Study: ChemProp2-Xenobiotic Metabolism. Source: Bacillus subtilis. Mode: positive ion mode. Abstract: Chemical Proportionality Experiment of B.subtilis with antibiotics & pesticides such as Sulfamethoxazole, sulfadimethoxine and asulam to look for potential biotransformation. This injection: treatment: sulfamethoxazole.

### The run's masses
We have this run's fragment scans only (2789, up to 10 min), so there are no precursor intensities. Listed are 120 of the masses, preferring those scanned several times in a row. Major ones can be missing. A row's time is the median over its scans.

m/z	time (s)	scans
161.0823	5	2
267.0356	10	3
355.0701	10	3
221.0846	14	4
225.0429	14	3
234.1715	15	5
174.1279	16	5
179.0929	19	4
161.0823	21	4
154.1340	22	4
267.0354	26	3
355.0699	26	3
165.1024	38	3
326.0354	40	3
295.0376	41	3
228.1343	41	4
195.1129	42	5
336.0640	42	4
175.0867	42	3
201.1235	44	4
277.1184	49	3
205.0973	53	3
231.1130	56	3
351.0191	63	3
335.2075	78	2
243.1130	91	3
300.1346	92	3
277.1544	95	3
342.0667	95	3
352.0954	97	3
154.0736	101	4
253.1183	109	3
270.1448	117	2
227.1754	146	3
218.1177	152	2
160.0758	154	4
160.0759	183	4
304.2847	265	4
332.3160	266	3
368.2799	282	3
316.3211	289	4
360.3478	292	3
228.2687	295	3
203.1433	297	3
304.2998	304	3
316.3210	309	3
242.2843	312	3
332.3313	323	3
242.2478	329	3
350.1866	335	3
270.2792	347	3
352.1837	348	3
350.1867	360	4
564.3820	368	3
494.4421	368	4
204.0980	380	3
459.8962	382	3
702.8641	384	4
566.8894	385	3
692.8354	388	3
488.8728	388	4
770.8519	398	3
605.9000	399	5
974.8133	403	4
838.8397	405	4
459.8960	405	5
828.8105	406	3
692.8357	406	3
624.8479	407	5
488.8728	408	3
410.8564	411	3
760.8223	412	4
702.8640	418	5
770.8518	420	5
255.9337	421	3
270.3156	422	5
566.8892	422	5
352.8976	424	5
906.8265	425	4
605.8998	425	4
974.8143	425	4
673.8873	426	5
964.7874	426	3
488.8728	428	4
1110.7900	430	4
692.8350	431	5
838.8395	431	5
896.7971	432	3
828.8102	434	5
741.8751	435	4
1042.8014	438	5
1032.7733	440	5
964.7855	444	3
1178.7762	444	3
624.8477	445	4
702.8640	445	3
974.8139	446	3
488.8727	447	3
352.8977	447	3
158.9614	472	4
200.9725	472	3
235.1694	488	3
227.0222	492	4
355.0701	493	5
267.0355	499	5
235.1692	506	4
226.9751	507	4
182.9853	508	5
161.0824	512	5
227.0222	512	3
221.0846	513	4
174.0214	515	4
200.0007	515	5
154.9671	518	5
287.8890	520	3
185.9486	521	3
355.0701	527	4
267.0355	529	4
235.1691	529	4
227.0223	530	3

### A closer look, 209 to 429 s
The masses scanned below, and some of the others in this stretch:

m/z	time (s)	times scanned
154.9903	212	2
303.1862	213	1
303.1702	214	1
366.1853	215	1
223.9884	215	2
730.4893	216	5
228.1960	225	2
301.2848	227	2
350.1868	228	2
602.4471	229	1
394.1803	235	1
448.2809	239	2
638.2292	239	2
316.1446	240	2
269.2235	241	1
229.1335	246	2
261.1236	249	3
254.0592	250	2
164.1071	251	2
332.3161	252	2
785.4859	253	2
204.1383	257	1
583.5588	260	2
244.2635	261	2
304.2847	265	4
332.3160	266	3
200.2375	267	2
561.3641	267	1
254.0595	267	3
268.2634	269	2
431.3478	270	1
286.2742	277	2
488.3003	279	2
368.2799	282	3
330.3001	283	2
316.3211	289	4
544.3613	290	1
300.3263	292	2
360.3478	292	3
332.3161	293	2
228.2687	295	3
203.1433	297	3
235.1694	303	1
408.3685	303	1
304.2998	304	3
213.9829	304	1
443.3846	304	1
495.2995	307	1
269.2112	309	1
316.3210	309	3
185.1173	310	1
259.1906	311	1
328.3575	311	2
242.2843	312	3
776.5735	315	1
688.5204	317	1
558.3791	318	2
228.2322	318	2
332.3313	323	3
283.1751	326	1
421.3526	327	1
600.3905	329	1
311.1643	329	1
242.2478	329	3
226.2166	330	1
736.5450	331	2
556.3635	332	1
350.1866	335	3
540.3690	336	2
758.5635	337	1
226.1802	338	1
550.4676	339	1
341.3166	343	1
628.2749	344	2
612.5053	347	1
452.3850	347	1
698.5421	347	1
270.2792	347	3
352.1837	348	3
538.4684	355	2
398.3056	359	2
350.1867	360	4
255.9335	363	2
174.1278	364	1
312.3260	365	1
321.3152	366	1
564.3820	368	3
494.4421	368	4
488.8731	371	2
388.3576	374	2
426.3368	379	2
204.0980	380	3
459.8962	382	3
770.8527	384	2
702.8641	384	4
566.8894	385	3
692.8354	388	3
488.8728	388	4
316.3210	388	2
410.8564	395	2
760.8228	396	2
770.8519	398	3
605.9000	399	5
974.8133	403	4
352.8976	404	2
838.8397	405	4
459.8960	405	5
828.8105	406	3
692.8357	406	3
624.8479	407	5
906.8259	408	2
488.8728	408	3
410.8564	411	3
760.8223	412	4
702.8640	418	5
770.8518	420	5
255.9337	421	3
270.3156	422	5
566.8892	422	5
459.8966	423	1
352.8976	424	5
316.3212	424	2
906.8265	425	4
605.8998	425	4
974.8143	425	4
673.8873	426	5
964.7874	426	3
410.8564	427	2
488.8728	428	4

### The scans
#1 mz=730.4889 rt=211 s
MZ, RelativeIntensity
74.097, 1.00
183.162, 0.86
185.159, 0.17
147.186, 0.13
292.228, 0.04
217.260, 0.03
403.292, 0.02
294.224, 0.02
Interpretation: Tentative formulas, best first: C42H68NO9+, score 0.61. Top candidate: [M+H]+ of C42H67NO9. If C42H68NO9+: fragment formulas: 292.228 C18H30NO2+, 74.097 C4H12N+.

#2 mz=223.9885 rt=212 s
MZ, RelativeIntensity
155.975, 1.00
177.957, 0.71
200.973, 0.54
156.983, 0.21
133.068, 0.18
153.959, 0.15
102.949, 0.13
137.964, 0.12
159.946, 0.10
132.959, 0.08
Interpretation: Likely inorganic or metal-containing ion.

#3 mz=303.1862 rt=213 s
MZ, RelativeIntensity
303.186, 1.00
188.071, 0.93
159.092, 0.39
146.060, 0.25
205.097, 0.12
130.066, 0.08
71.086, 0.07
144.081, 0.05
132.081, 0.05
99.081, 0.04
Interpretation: Low-mass fragments fit 159.092 C10H11N2+, 144.081 C10H10N+, 130.066 C9H8N+, 71.086 C5H11+.

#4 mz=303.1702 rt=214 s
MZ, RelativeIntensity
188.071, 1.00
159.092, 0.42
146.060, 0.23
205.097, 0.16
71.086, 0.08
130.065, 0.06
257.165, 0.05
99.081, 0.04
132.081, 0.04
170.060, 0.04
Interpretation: Ion C17H23N2O3+, likely [M+H]+ of C17H22N2O3; structure open. Likely class: Carboxylic acids and derivatives.
Peak formulas, by exact mass: 257.165: C16H21N2O+ loss of CH2O2 | 205.097: C11H13N2O2+ loss of C6H10O | 188.071: C11H10NO2+ | 159.092: C10H11N2+ | 146.060: C9H8NO+ | 132.081: C9H10N+ | 130.065: C9H8N+ | 99.081: C6H11O+ | 71.086: C5H11+
Possible structures for C17H22N2O3 [M+H]+ (probability): 2-(hexanoylamino)-3-(1H-indol-3-yl)propanoic acid, CCCCCC(=O)NC(Cc1c[nH]c2ccccc12)C(=O)O (in silico) 0.09 | 3-(1H-indol-3-yl)-2-(3-methylpentanoylamino)propanoic acid, CCC(C)CC(=O)NC(Cc1c[nH]c2ccccc12)C(=O)O 0.08 | CC(C)C(C)C(=O)NC(Cc1c[nH]c2ccccc12)C(=O)O 0.07 | something else 0.76

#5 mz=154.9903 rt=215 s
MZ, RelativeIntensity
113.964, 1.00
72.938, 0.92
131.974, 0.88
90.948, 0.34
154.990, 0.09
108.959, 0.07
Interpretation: Likely inorganic or metal-containing ion.

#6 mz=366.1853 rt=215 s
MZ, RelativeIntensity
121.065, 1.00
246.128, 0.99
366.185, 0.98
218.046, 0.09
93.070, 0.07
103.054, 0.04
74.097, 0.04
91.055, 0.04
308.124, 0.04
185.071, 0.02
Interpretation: Best ion formula, uncertain: C26H24NO+.
Peak formulas, by exact mass: 366.185: C26H24NO+ precursor | 246.128: C18H16N+ | 121.065: C8H9O+ | 103.054: C8H7+ | 93.070: C7H9+ | 74.097: C4H12N+

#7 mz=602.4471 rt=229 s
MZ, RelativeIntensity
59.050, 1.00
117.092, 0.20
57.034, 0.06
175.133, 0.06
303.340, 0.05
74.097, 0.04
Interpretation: Ion C29H64NO11+, likely [M+NH4]+ of C29H60O11; structure open.
Peak formulas, by exact mass: 175.133: C9H19O3+ | 117.092: C6H13O2+ | 59.050: C3H7O+ | 57.034: C3H5O+
Possible structures for C29H60O11 [M+NH4]+ (probability): CC(O)COC(C)COC(C)COC(C)COC(C)COC(C)COC(C)COC(C)COC(C)COCCO (in silico) 0.13 | CC(CO)OCC(C)OCC(C)OCC(C)OCC(C)OCC(C)OCC(C)OCC(C)OCC(C)OCCO (in silico) 0.09 | CCOCC(O)COC(C)COC(C)COC(C)COC(C)COC(C)COC(C)COC(C)COC(C)CO 0.04 | something else 0.74

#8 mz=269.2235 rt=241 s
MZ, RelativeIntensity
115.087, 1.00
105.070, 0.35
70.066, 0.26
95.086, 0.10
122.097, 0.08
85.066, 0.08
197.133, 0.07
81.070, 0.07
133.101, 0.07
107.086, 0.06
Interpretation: Best ion formula, uncertain: C15H29N2O2+.
Peak formulas, by exact mass: 133.101: C10H13+ | 122.097: C8H12N+ | 115.087: C5H11N2O+ | 107.086: C8H11+ | 105.070: C8H9+ | 95.086: C7H11+ | 85.066: C5H9O+ | 81.070: C6H9+ | 70.066: C4H8N+

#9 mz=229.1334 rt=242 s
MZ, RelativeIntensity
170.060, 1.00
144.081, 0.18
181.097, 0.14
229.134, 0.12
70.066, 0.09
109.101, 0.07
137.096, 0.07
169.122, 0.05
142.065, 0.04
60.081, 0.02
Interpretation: Ion C14H17N2O+, likely [M+H]+ of C14H16N2O; structure open.
Peak formulas, by exact mass: 229.134: C14H17N2O+ precursor | 170.060: C11H8NO+ loss of C3H9N | 144.081: C10H10N+ loss of C4H7NO | 137.096: C9H13O+ loss of C5H4N2 | 109.101: C8H13+ | 70.066: C4H8N+
Possible structures for C14H16N2O [M+H]+ (probability): 3-(1H-indol-3-yl)-N-propan-2-ylprop-2-enamide, CC(C)NC(=O)C=Cc1c[nH]c2ccccc12 0.08 | CCCNC(=O)C=Cc1c[nH]c2ccccc12 (in silico) 0.05 | something else 0.87

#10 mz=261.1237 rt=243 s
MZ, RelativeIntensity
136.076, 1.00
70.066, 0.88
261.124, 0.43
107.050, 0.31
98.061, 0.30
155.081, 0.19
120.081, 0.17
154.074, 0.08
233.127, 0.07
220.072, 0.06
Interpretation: cyclo(tyrosyl-prolyl), C14H16N2O3, [M+H]+, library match (level 2). SMILES C1CCN2C(=O)C(Cc3ccc(O)cc3)N=C(O)C12.
Peak formulas, by exact mass: 261.124: C14H17N2O3+ precursor | 155.081: C7H11N2O2+ (*C1N=C(O)C2CCCN2C1=O) | 136.076: C8H10NO+ tyrosine immonium | 107.050: C7H7O+ hydroxybenzyl | 98.061: C5H8NO+ | 70.066: C4H8N+ pyrrolinium (proline/pyrrolidine immonium)

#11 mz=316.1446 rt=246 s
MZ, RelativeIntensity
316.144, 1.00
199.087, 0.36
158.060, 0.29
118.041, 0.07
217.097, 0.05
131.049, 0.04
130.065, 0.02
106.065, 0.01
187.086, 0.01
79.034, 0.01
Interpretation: Ion C20H18N3O+, likely [M+H]+ of C20H17N3O; structure open.
Peak formulas, by exact mass: 316.144: C20H18N3O+ precursor | 199.087: C12H11N2O+ | 187.086: C11H11N2O+ | 158.060: C10H8NO+ | 131.049: C9H7O+ | 130.065: C9H8N+ | 118.041: C8H6O+• | 106.065: C7H8N+

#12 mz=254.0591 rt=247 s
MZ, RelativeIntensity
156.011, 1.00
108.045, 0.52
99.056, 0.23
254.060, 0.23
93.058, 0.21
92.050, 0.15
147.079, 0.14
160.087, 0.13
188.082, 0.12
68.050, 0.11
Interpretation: Ion C10H12N3O3S+, likely [M+H]+ of C10H11N3O3S; structure open. Likely class: Benzene and substituted derivatives.
Peak formulas, by exact mass: 254.060: C10H12N3O3S+ precursor | 188.082: C10H10N3O+ loss of H2O2S | 160.087: C9H10N3+ loss of CH2O3S | 156.011: C6H6NO2S+ loss of C4H6N2O | 147.079: C8H9N3+• | 108.045: C6H6NO+ | 99.056: C4H7N2O+ | 93.058: C6H7N+• | 92.050: C6H6N+ | 68.050: C4H6N+

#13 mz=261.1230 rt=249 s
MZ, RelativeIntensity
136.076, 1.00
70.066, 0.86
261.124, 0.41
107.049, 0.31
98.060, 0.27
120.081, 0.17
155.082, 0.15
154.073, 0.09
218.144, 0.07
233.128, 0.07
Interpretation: Neutral formula C14H16N2O3 ([M+H]+); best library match cyclo(tyrosyl-prolyl), SMILES O=C1C(Cc2ccc(O)cc2)N=C(O)C2CCCN12.
Peak formulas, by exact mass: 261.124: C14H17N2O3+ precursor | 233.128: C13H17N2O2+ loss of CO | 155.082: C7H11N2O2+ (*C1N=C(O)C2CCCN2C1=O) | 136.076: C8H10NO+ tyrosine immonium | 107.049: C7H7O+ hydroxybenzyl | 98.060: C5H8NO+ | 70.066: C4H8N+ pyrrolinium (proline/pyrrolidine immonium)

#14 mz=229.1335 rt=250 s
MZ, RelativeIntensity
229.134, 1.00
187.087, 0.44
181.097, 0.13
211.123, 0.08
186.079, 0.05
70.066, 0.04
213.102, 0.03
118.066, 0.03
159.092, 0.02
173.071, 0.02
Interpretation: Ion C14H17N2O+, likely [M+H]+ of C14H16N2O; structure open.
Peak formulas, by exact mass: 229.134: C14H17N2O+ precursor | 213.102: C13H13N2O+ loss of CH4 | 211.123: C14H15N2+ loss of H2O | 187.087: C11H11N2O+ loss of C3H6 | 186.079: C11H10N2O+• | 173.071: C10H9N2O+ loss of C4H8 | 159.092: C10H11N2+ loss of C4H6O | 118.066: C8H8N+ | 70.066: C4H8N+
Possible structures for C14H16N2O [M+H]+ (probability): 3-(2-methylpropyl)-6-phenyl-1H-pyrazin-2-one, CC(C)Cc1ncc(-c2ccccc2)[nH]c1=O 0.34 | 3-(2-methylpropyl)-5-phenyl-1H-pyrazin-2-one, CC(C)Cc1nc(-c2ccccc2)c[nH]c1=O 0.04 | something else 0.62

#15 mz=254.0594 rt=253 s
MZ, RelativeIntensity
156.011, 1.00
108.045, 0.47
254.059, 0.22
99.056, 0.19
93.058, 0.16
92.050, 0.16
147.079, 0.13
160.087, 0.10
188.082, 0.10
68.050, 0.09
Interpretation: Ion C10H12N3O3S+, likely [M+H]+ of C10H11N3O3S; structure open. Likely class: Benzene and substituted derivatives.
Peak formulas, by exact mass: 254.059: C10H12N3O3S+ precursor | 188.082: C10H10N3O+ loss of H2O2S | 160.087: C9H10N3+ loss of CH2O3S | 156.011: C6H6NO2S+ loss of C4H6N2O | 147.079: C8H9N3+• | 108.045: C6H6NO+ | 99.056: C4H7N2O+ | 93.058: C6H7N+• | 92.050: C6H6N+ | 68.050: C4H6N+

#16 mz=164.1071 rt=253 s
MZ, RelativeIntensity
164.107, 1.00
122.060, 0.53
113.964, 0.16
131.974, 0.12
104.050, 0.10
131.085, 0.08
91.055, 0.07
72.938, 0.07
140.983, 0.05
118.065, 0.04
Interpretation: Ion C10H14NO+, likely [M+H]+ of C10H13NO; structure open.
Peak formulas, by exact mass: 164.107: C10H14NO+ precursor | 122.060: C7H8NO+ loss of C3H6 | 118.065: C8H8N+ loss of C2H6O | 104.050: C7H6N+ loss of C3H8O | 91.055: C7H7+ loss of C3H7NO

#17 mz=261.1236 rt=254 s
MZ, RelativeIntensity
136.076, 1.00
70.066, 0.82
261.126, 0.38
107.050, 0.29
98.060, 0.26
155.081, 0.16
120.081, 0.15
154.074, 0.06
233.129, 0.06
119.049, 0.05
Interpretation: [M+H]+ of cyclo(tyrosyl-prolyl) (C14H16N2O3); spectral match. C12CCCN1C(=O)C(Cc1ccc(O)cc1)N=C2O.
Peak formulas, by exact mass: 261.126: C14H17N2O3+ precursor | 233.129: C13H17N2O2+ loss of CO | 155.081: C7H11N2O2+ (*C1N=C(O)C2CCCN2C1=O) | 136.076: C8H10NO+ tyrosine immonium | 119.049: C8H7O+ | 107.050: C7H7O+ hydroxybenzyl | 98.060: C5H8NO+ | 70.066: C4H8N+ pyrrolinium (proline/pyrrolidine immonium)

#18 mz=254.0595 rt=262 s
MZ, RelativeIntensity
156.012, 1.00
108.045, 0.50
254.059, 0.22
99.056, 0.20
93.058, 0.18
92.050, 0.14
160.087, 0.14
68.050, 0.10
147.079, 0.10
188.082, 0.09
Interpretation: Ion C10H12N3O3S+, likely [M+H]+ of C10H11N3O3S; structure open.
Peak formulas, by exact mass: 254.059: C10H12N3O3S+ precursor | 188.082: C10H10N3O+ loss of H2O2S | 160.087: C9H10N3+ loss of CH2O3S | 156.012: C6H6NO2S+ loss of C4H6N2O | 108.045: C6H6NO+ | 99.056: C4H7N2O+ | 93.058: C6H7N+• | 92.050: C6H6N+ | 68.050: C4H6N+

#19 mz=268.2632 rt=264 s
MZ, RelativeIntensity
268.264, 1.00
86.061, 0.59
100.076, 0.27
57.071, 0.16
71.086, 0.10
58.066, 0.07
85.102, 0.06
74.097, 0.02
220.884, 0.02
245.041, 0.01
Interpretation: Ion formula C17H34NO+; adduct and structure open.
Peak formulas, by exact mass: 268.264: C17H34NO+ precursor | 100.076: C5H10NO+ | 86.061: C4H8NO+ | 85.102: C6H13+ | 71.086: C5H11+ | 58.066: C3H8N+ | 57.071: C4H9+

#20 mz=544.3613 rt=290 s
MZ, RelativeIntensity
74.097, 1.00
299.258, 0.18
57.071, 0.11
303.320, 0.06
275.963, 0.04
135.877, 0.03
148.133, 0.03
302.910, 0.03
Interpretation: Low-mass fragments fit 74.097 C4H12N+. Tentative formulas, best first: C25H55NO9P+, score 0.32.

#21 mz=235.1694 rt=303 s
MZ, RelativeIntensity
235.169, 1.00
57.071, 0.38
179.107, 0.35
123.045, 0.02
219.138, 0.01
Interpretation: Tentatively 3,5-Ditert-butyl-4-hydroxybenzaldehyde, CC(C)(C)c1cc(C=O)cc(C(C)(C)C)c1O or a related isomer (C15H22O2, [M+H]+).
Peak formulas, by exact mass: 235.169: C15H23O2+ precursor | 179.107: C11H15O2+ loss of C4H8 | 123.045: C7H7O2+ | 57.071: C4H9+
Possible structures for C15H22O2 [M+H]+ (probability): 3,5-Ditert-butyl-4-hydroxybenzaldehyde, CC(C)(C)c1cc(C=O)cc(C(C)(C)C)c1O 0.44 | 3,5-Di-tert-butylsalicylaldehyde, CC(C)(C)c1cc(C=O)c(O)c(C(C)(C)C)c1 0.06 | something else 0.50

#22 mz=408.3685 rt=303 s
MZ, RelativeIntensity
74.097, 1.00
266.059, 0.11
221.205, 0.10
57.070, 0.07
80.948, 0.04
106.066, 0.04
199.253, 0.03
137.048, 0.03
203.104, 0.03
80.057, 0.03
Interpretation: Low-mass fragments fit 74.097 C4H12N+, 57.070 C4H9+.

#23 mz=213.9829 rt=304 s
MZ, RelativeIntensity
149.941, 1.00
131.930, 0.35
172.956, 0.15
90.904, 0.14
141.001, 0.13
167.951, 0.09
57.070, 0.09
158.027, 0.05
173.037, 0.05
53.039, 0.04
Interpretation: Likely inorganic or metal-containing ion. This scan alone may not settle the call.

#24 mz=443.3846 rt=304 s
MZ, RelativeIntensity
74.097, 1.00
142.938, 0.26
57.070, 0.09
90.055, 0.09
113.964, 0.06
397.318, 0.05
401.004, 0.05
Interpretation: Low-mass fragments fit 90.055 C3H8NO2+, 57.070 C4H9+.

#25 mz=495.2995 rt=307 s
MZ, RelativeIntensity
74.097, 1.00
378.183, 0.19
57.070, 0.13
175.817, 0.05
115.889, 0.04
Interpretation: Low-mass fragments fit 74.097 C4H12N+, 57.070 C4H9+.

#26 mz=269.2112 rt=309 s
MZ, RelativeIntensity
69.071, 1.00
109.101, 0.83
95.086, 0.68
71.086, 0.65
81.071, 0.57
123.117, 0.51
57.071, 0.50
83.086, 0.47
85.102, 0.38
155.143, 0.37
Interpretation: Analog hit: FA 16:1 | [M+H]+ | delta +13.9793 | +O -H2. So [M+H]+ of C16H28O3. Most simply CH2 oxidized to a carbonyl, position undetermined. The formula is firmer than the structure.
Peak formulas, by exact mass: 123.117: C9H15+ | 109.101: C8H13+ | 95.086: C7H11+ | 85.102: C6H13+ | 83.086: C6H11+ | 81.071: C6H9+ | 71.086: C5H11+ | 69.071: C5H9+ | 57.071: C4H9+

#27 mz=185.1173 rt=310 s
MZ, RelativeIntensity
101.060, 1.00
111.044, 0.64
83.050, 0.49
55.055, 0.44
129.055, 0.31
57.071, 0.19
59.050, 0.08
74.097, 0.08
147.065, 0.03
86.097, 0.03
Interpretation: Ion formula C10H17O3+; adduct and structure open. Likely class: Fatty Acyls.
Peak formulas, by exact mass: 129.055: C6H9O3+ loss of C4H8 | 111.044: C6H7O2+ loss of C4H10O | 101.060: C5H9O2+ loss of C5H8O | 83.050: C5H7O+ | 59.050: C3H7O+ | 57.071: C4H9+ | 55.055: C4H7+

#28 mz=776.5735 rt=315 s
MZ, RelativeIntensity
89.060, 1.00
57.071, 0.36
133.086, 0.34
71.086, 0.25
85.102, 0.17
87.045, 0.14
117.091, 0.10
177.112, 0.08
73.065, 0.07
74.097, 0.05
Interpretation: Ion C38H82NO14+, likely [M+NH4]+ of C38H78O14; structure open. Likely class: Organooxygen compounds.
Peak formulas, by exact mass: 177.112: C8H17O4+ | 133.086: C6H13O3+ | 117.091: C6H13O2+ | 89.060: C4H9O2+ | 87.045: C4H7O2+ | 85.102: C6H13+ | 73.065: C4H9O+ | 71.086: C5H11+ | 57.071: C4H9+
Possible structures for C38H78O14 [M+NH4]+ (probability): CCCCCCCCCCCCOCCOCCOCCOCCOCCOCCOCCOCCOCCOCCOCCOCCOCCO 0.47 | something else 0.53

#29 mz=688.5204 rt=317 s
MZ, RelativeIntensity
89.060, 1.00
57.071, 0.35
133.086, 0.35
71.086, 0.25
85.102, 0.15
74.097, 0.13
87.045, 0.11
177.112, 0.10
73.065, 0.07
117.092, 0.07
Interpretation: Tentatively CCCCCCCCCCCCOCCOCCOCCOCCOCCOCCOCCOCCOCCOCCOCCO or a related isomer (C34H70O12, [M+NH4]+).
Peak formulas, by exact mass: 177.112: C8H17O4+ | 133.086: C6H13O3+ | 117.092: C6H13O2+ | 89.060: C4H9O2+ | 87.045: C4H7O2+ | 85.102: C6H13+ | 73.065: C4H9O+ | 71.086: C5H11+ | 57.071: C4H9+

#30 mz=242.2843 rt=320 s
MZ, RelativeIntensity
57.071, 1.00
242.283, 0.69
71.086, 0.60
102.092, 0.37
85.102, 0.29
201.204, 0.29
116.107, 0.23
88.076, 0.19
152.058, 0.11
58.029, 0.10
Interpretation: Ion formula C16H36N+; adduct and structure open. This scan alone may not settle the call.
Peak formulas, by exact mass: 242.283: C16H36N+ precursor | 85.102: C6H13+ | 71.086: C5H11+ | 57.071: C4H9+

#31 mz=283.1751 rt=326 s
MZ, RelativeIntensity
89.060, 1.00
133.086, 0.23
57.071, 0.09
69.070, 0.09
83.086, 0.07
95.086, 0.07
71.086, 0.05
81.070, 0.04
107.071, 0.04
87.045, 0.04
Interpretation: Ion formula C12H27O7+; adduct and structure open. May be an in-source fragment.
Peak formulas, by exact mass: 133.086: C6H13O3+ | 95.086: C7H11+ | 89.060: C4H9O2+ | 83.086: C6H11+ | 71.086: C5H11+ | 69.070: C5H9+ | 57.071: C4H9+

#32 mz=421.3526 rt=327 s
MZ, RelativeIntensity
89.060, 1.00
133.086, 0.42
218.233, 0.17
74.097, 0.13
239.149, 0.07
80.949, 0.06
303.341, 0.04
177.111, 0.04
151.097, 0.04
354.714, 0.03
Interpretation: Ion formula C23H49O6+; adduct and structure open. Another ion of the same compound would help confirm this.
Peak formulas, by exact mass: 239.149: C10H23O6+

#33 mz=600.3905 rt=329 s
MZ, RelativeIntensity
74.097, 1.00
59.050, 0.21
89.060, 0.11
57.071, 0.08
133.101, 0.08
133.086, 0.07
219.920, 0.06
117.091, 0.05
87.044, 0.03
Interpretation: Low-mass fragments fit 133.101 C10H13+, 133.086 C6H13O3+, 89.060 C4H9O2+, 74.097 C4H12N+. Tentative formulas, best first: C35H54NO7+, score 0.38.

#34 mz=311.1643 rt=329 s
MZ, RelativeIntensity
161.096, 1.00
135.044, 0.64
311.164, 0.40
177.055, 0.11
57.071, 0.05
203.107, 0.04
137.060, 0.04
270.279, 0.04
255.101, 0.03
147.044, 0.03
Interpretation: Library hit: Avobenzone; C20H22O3; [M+H]+; COc1ccc(C(=O)CC(=O)c2ccc(C(C)(C)C)cc2)cc1.
Peak formulas, by exact mass: 311.164: C20H23O3+ precursor | 255.101: C16H15O3+ (*c1ccc(C(=O)CC(=O)c2ccc(OC)cc2)cc1) | 203.107: C13H15O2+ (*C(=O)CC(=O)c1ccc(C(C)(C)C)cc1) | 177.055: C10H9O3+ (*C(=O)CC(=O)c1ccc(OC)cc1) | 161.096: C11H13O+ (*C(=O)c1ccc(C(C)(C)C)cc1) | 147.044: C9H7O2+ | 135.044: C8H7O2+ methylenedioxybenzyl or methoxybenzoyl

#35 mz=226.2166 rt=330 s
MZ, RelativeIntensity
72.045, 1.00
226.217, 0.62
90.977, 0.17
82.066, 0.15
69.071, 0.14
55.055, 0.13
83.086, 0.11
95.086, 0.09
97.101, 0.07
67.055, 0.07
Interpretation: Ion C14H28NO+, likely [M+H]+ of C14H27NO; structure open.
Peak formulas, by exact mass: 226.217: C14H28NO+ precursor | 97.101: C7H13+ | 95.086: C7H11+ | 83.086: C6H11+ | 82.066: C5H8N+ | 72.045: C3H6NO+ | 69.071: C5H9+ | 67.055: C5H7+ | 55.055: C4H7+
Possible structures for C14H27NO [M+H]+ (probability): CCCCCCCCCCCC=CC=NO (in silico) 0.21 | something else 0.79

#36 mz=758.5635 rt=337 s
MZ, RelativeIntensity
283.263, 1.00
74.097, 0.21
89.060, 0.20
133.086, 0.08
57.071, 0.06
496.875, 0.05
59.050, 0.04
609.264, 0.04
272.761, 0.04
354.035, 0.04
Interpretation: Ion formula C38H80NO13+; adduct and structure open.
Peak formulas, by exact mass: 283.263: C18H35O2+ | 133.086: C6H13O3+ | 89.060: C4H9O2+ | 59.050: C3H7O+ | 57.071: C4H9+

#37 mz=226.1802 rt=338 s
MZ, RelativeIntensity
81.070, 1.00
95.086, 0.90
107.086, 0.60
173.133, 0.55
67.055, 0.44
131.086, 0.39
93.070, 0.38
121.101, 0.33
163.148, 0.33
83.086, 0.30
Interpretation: Ion formula C13H24NO2+; adduct and structure open.
Peak formulas, by exact mass: 173.133: C13H17+ loss of 2 H2O + NH3 | 163.148: C12H19+ loss of CH5NO2 | 131.086: C10H11+ | 121.101: C9H13+ | 107.086: C8H11+ | 95.086: C7H11+ | 93.070: C7H9+ | 83.086: C6H11+ | 81.070: C6H9+ | 67.055: C5H7+

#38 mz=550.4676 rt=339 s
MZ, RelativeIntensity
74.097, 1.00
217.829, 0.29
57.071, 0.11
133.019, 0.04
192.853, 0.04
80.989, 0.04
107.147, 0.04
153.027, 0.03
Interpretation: Best ion formula, uncertain: C30H64NO7+. Another ion of the same compound would help confirm this.
Peak formulas, by exact mass: 74.097: C4H12N+ | 57.071: C4H9+

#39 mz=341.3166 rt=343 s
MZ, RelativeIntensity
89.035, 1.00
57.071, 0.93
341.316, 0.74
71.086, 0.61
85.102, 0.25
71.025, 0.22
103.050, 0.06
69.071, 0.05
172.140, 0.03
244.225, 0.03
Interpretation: Ion C20H41N2O2+, likely [M+H]+ of C20H40N2O2; structure open.
Peak formulas, by exact mass: 341.316: C20H41N2O2+ precursor | 103.050: C3H7N2O2+ | 89.035: C2H5N2O2+ | 85.102: C6H13+ | 71.086: C5H11+ | 71.025: C2H3N2O+ | 69.071: C5H9+ | 57.071: C4H9+

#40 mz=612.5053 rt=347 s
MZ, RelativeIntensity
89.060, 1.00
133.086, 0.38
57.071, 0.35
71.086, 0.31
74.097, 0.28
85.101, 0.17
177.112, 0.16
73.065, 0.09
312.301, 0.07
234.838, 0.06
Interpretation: Ion formula C32H70NO9+; adduct and structure open. Likely class: Organooxygen compounds.
Peak formulas, by exact mass: 85.101: C6H13+ | 73.065: C4H9O+ | 71.086: C5H11+ | 57.071: C4H9+

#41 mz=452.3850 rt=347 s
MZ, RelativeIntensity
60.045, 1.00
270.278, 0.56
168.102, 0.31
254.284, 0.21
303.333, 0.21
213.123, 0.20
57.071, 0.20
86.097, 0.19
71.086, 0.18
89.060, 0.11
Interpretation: Low-mass fragments fit 168.102 C9H14NO2+, 86.097 C5H12N+, 71.086 C5H11+.

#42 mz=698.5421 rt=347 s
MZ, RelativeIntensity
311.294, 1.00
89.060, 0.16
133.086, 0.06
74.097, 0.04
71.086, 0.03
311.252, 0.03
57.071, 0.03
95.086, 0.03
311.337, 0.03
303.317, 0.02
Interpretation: Ion C36H76NO11+, likely [M+NH4]+ of C36H72O11; structure open.
Peak formulas, by exact mass: 311.294: C20H39O2+ | 133.086: C6H13O3+ | 89.060: C4H9O2+
Possible structures for C36H72O11 [M+NH4]+ (probability): CCCCCCCCCCCCCCCCCC(=O)OCCOCCOCCOCCOCCOCCOCCOCCOCCO 0.49 | something else 0.51

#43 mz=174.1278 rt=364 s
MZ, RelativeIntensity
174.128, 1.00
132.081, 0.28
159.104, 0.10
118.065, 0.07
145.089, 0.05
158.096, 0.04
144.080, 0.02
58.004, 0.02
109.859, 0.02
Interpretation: [M+H]+ of C12H15N; probably 2,2,4-Trimethyl-1,2-dihydroquinoline, CC1=CC(C)(C)Nc2ccccc21 or a near isomer.
Peak formulas, by exact mass: 174.128: C12H16N+ precursor | 159.104: C11H13N+• | 158.096: C11H12N+ loss of CH4 | 145.089: C10H11N+• | 144.080: C10H10N+ loss of C2H6 | 132.081: C9H10N+ loss of C3H6 | 118.065: C8H8N+ loss of C4H8
Possible structures for C12H15N [M+H]+ (probability): 2,2,4-Trimethyl-1,2-dihydroquinoline, CC1=CC(C)(C)Nc2ccccc21 0.43 | something else 0.57

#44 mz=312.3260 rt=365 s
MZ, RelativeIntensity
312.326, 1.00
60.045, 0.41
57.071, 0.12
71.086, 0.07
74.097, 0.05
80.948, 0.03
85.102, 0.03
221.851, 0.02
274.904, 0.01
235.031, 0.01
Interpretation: Ion C20H42NO+, likely [M+H]+ of C20H41NO; structure open.
Peak formulas, by exact mass: 312.326: C20H42NO+ precursor | 85.102: C6H13+ | 74.097: C4H12N+ | 71.086: C5H11+ | 60.045: C2H6NO+ | 57.071: C4H9+
Possible structures for C20H41NO [M+H]+ (probability): N-octadecylacetamide, CCCCCCCCCCCCCCCCCCNC(C)=O 0.46 | something else 0.54

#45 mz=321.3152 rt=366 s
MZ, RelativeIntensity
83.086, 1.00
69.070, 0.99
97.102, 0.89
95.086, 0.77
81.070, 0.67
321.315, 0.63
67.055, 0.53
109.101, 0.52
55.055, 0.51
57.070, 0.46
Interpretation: Ion formula C22H41O+; adduct and structure open.
Peak formulas, by exact mass: 321.315: C22H41O+ precursor | 109.101: C8H13+ | 97.102: C7H13+ | 95.086: C7H11+ | 83.086: C6H11+ | 81.070: C6H9+ | 69.070: C5H9+ | 67.055: C5H7+ | 57.070: C4H9+ | 55.055: C4H7+

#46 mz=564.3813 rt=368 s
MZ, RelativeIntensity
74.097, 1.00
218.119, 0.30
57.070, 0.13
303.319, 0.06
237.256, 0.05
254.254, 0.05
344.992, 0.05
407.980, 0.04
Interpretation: Low-mass fragments fit 74.097 C4H12N+, 57.070 C4H9+. Tentative formulas, best first: C32H55NO5P+, score 0.20.

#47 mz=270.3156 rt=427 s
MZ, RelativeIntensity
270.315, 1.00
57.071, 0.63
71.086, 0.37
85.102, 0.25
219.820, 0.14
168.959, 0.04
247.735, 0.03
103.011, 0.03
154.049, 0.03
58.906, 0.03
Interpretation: Ion formula C18H40N+; adduct and structure open. This scan alone may not settle the call.
Peak formulas, by exact mass: 270.315: C18H40N+ precursor | 85.102: C6H13+ | 71.086: C5H11+ | 57.071: C4H9+

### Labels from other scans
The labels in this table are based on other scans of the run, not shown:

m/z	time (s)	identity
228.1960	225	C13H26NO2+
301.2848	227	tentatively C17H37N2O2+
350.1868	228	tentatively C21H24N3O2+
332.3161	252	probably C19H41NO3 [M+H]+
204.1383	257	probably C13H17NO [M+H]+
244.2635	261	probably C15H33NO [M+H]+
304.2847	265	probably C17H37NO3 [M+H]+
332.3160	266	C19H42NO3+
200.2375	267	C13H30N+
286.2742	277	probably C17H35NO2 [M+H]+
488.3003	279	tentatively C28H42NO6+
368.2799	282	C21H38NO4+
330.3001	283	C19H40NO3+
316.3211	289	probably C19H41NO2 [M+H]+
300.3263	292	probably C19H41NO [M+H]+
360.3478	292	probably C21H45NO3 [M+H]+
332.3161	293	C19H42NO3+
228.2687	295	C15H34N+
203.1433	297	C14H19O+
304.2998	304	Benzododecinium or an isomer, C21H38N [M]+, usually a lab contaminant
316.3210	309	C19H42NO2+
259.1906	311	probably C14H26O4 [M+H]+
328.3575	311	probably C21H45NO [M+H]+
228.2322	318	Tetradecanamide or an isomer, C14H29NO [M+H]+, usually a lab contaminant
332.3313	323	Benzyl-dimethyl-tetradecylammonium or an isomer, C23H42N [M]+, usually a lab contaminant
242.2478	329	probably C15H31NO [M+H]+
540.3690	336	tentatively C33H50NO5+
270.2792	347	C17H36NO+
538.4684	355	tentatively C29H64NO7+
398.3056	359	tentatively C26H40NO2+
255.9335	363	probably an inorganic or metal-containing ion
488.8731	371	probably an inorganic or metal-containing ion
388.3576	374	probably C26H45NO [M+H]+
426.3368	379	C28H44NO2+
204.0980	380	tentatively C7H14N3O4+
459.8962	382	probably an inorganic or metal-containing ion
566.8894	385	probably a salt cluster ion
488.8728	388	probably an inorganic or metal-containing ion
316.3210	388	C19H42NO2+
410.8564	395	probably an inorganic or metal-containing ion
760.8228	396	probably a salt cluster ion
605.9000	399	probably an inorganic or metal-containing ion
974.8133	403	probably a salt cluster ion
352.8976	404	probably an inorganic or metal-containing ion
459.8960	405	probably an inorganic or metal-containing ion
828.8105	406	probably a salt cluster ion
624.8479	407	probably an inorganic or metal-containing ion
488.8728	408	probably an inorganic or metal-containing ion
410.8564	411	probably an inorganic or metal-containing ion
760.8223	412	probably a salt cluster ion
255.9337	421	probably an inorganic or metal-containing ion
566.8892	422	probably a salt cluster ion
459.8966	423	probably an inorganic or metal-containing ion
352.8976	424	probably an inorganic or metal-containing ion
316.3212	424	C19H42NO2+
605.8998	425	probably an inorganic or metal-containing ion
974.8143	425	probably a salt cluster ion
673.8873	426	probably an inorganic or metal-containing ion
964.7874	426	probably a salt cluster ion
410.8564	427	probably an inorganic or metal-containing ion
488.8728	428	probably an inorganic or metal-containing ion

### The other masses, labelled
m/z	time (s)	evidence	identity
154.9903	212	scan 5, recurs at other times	probably an inorganic or metal-containing ion (perhaps background, or a peak's tail)
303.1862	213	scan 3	no label
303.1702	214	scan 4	probably C17H22N2O3 [M+H]+
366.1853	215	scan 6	tentatively C26H24NO+
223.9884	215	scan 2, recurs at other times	probably an inorganic or metal-containing ion (perhaps background, or a peak's tail)
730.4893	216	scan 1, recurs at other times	no label (perhaps background, or a peak's tail)
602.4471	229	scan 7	probably C29H60O11 [M+NH4]+
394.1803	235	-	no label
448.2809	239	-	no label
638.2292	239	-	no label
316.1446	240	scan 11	probably C20H17N3O [M+H]+
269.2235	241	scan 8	tentatively C15H29N2O2+
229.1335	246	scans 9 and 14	probably C14H16N2O [M+H]+
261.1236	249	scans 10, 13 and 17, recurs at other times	putatively cyclo(tyrosyl-prolyl), C14H16N2O3 [M+H]+ (perhaps background, or a peak's tail)
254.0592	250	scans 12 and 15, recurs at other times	probably C10H11N3O3S [M+H]+ (perhaps background, or a peak's tail)
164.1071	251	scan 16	probably C10H13NO [M+H]+
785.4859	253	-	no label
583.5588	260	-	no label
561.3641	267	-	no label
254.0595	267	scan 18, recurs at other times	probably C10H11N3O3S [M+H]+ (perhaps background, or a peak's tail)
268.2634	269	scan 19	C17H34NO+
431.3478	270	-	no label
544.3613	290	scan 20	no label
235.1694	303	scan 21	tentatively 3,5-Ditert-butyl-4-hydroxybenzaldehyde or an isomer, C15H22O2 [M+H]+, usually a lab contaminant
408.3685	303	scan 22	no label
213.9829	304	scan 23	probably an inorganic or metal-containing ion
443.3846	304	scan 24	no label
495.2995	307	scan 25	no label
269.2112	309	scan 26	probably C16H28O3 [M+H]+
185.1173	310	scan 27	C10H17O3+
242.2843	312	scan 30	probably C16H36N+
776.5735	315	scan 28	probably C38H78O14 [M+NH4]+
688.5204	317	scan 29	tentatively CCCCCCCCCCCCOCCOCCOCCOCCOCCOCCOCCOCCOCCOCCOCCO or an isomer, C34H70O12 [M+NH4]+, usually a lab contaminant
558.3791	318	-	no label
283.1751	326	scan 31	C12H27O7+
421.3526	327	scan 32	probably C23H49O6+
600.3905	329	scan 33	no label
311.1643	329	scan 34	putatively Avobenzone, C20H22O3 [M+H]+
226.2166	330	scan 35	probably C14H27NO [M+H]+
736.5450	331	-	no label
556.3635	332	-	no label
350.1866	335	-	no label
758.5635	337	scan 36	C38H80NO13+
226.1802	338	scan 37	C13H24NO2+
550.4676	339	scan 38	tentatively C30H64NO7+
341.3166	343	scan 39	probably C20H40N2O2 [M+H]+
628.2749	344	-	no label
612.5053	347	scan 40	C32H70NO9+
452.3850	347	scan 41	no label
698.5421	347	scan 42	probably C36H72O11 [M+NH4]+
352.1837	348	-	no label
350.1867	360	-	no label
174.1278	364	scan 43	likely 2,2,4-Trimethyl-1,2-dihydroquinoline or an isomer, C12H15N [M+H]+, usually a lab contaminant
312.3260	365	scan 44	probably C20H41NO [M+H]+
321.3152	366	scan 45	C22H41O+
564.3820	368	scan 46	no label
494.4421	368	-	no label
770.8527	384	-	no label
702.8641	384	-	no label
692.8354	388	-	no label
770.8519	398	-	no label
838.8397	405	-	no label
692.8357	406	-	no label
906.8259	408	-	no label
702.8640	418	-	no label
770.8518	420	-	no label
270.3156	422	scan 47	probably C18H40N+
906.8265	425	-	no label